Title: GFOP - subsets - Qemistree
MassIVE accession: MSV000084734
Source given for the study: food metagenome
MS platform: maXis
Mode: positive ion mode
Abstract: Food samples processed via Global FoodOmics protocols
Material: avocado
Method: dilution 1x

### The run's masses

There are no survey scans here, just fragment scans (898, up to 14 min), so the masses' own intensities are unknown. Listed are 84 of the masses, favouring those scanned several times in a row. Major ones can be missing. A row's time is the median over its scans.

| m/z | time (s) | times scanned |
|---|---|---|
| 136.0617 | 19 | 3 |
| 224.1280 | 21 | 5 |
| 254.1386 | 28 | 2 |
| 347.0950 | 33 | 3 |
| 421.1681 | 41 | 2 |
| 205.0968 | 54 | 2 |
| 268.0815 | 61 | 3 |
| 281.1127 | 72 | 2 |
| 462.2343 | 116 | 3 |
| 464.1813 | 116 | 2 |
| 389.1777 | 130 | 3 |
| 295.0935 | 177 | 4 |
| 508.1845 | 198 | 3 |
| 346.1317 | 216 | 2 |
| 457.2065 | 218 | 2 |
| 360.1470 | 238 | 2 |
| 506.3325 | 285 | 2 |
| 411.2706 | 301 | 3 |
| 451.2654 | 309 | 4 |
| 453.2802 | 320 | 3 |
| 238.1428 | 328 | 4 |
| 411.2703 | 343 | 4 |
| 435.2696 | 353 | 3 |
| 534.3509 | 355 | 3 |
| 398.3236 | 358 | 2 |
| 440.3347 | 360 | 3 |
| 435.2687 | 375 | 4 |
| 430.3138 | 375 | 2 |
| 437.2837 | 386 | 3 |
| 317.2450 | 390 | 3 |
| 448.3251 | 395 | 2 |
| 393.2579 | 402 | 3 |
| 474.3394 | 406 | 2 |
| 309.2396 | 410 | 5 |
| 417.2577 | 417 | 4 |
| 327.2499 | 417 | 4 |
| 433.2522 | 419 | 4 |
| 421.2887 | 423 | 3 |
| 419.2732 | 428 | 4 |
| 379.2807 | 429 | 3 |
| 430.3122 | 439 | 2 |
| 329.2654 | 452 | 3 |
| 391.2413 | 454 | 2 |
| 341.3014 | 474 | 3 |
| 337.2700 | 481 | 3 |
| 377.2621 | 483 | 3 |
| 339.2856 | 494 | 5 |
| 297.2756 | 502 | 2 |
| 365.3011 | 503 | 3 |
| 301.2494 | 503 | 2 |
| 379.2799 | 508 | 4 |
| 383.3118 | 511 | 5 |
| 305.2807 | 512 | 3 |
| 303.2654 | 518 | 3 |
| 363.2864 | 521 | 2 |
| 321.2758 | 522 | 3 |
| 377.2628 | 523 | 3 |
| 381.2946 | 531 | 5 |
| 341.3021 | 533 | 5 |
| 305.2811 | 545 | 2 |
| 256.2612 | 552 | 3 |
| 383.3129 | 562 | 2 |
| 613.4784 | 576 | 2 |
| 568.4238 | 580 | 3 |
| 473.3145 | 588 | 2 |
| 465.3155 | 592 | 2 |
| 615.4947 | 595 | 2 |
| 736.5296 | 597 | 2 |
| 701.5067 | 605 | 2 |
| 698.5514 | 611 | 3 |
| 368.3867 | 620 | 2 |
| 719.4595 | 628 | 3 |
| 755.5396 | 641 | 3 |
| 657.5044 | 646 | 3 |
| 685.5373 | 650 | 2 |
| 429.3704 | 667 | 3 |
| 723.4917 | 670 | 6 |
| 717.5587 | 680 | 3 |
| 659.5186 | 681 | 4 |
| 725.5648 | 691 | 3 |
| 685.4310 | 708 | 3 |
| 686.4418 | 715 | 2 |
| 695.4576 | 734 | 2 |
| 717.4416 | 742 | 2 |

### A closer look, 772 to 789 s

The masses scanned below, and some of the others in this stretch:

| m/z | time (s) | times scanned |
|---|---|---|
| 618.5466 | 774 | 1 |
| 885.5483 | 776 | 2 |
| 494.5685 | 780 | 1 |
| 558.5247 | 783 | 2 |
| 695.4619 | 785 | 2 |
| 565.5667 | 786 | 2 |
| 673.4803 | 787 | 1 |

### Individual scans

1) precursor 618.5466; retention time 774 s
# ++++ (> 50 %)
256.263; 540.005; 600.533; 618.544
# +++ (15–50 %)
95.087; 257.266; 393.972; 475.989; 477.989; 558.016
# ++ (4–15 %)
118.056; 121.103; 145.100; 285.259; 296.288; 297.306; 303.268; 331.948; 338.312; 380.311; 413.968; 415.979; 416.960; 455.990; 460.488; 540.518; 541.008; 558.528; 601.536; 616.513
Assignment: Best ion formula, uncertain: C39H72NO4+. Another ion of the same compound would help confirm this.

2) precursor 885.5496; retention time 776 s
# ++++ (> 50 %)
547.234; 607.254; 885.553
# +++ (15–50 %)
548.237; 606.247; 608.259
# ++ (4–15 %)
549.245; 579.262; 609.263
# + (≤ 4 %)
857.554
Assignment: Ion C55H73N4O6+, likely [M+H]+ of C55H72N4O6; structure open. (p = 0.90).
Assigned peaks: 547.234 = C33H31N4O4+; 579.262 = C34H35N4O5+; 607.254 = C35H35N4O6+; 885.553 = precursor

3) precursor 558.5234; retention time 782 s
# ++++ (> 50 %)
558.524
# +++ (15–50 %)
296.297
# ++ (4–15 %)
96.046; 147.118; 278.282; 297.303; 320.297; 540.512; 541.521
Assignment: Tentatively the lipid Cer 37:3;O2 (C37H69NO3, [M+H-H2O]+). (p = 0.61).
Assigned peaks: 96.046 = C5H6NO+; 147.118 = C11H15+; 278.282 = C19H36N+; 296.297 = C19H38NO+; 320.297 = C21H38NO+; 540.512 = C37H66NO+ loss of H2O; 558.524 = precursor

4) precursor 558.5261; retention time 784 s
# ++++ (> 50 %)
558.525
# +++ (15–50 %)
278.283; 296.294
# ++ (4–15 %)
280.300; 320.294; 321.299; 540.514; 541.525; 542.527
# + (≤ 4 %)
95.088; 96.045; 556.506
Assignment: Tentatively the lipid Cer 37:3;O2 (C37H69NO3, [M+H-H2O]+). (p = 0.61).
Assigned peaks: 96.045 = C5H6NO+; 278.283 = C19H36N+; 280.300 = C19H38N+; 296.294 = C19H38NO+; 320.294 = C21H38NO+; 540.514 = C37H66NO+ loss of H2O; 558.525 = precursor

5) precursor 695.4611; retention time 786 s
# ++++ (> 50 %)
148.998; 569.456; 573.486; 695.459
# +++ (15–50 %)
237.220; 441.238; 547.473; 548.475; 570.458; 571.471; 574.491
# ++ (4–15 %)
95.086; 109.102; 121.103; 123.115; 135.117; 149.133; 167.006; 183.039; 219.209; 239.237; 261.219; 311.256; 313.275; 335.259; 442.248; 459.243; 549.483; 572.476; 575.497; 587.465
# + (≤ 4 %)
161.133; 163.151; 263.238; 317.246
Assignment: [M+Na]+ of C37H69O8P; a weak lead is CCCCCCC=CCCCCCCCC(=O)OCC(COP(=O)(O)OCC)OC(=O)CCCCCCCC=CCCCCCC or something close to it. Another ion of the same compound would help confirm this. (p = 0.51).
Assigned peaks: 95.086 = C7H11+; 109.102 = C8H13+; 135.117 = C10H15+; 149.133 = C11H17+; 239.237 = C16H31O+; 313.275 = C19H37O3+; 459.243 = C21H41NaO7P+; 571.471 = C35H64NaO4+ loss of C2H5O4P; 573.486 = C35H66NaO4+ loss of C2H3O4P; 695.459 = precursor

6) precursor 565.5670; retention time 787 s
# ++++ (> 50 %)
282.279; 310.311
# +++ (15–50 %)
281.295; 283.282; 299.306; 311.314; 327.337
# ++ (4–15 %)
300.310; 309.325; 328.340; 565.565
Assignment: [M+H]+ of C36H72N2O2; a weak lead is N-[2-(hexadecanoylamino)ethyl]octadecanamide, CCCCCCCCCCCCCCCCCC(=O)NCCNC(=O)CCCCCCCCCCCCCCC or something close to it. (p = 0.64).
Assigned peaks: 281.295 = C18H37N2+; 282.279 = C18H36NO+; 299.306 = C18H39N2O+; 309.325 = C20H41N2+; 310.311 = C20H40NO+; 327.337 = C20H43N2O+; 565.565 = precursor

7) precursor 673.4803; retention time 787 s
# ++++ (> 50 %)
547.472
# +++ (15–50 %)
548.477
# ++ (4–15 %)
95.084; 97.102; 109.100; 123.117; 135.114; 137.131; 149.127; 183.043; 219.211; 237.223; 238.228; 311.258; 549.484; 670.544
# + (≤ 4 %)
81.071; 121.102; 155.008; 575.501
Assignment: Appears at about the same time as scan 5, and the two masses fit one molecule, C37H69O8P, as [M+Na]+ there and [M+H]+ here. [M+H]+ of C37H69O8P; a weak lead is CCCCCCC=CCCCCCCCC(=O)OCC(COP(=O)(O)OCC)OC(=O)CCCCCCCC=CCCCCCC or something close to it. (p = 0.54).
Assigned peaks: 95.084 = C7H11+; 97.102 = C7H13+; 109.100 = C8H13+; 123.117 = C9H15+; 137.131 = C10H17+; 219.211 = C16H27+; 237.223 = C16H29O+; 311.258 = C19H35O3+; 547.472 = C35H63O4+ loss of C2H7O4P

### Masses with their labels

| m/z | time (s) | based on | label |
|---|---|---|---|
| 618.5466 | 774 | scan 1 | tentatively C39H72NO4+ |
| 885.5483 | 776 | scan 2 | probably C55H72N4O6 [M+H]+ |
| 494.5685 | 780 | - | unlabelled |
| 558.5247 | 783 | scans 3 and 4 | tentatively Cer 37:3;O2, C37H69NO3 [M+H-H2O]+ |
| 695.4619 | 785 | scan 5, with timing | probably [M+Na]+ of the molecule that gives 673.4803 (C37H69O8P) |
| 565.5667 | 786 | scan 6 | tentatively N-[2-(hexadecanoylamino)ethyl]octadecanamide or an isomer, C36H72N2O2 [M+H]+, usually a lab contaminant |
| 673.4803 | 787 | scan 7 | tentatively CCCCCCC=CCCCCCCCC(=O)OCC(COP(=O)(O)OCC)OC(=O)CCCCCCCC=CCCCCCC or an isomer, C37H69O8P [M+H]+ |

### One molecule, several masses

- At 787 s, 2 masses probably come from one molecule, tentatively CCCCCCC=CCCCCCCCC(=O)OCC(COP(=O)(O)OCC)OC(=O)CCCCCCCC=CCCCCCC or an isomer (C37H69O8P): 673.4803 [M+H]+ and 695.4619 [M+Na]+.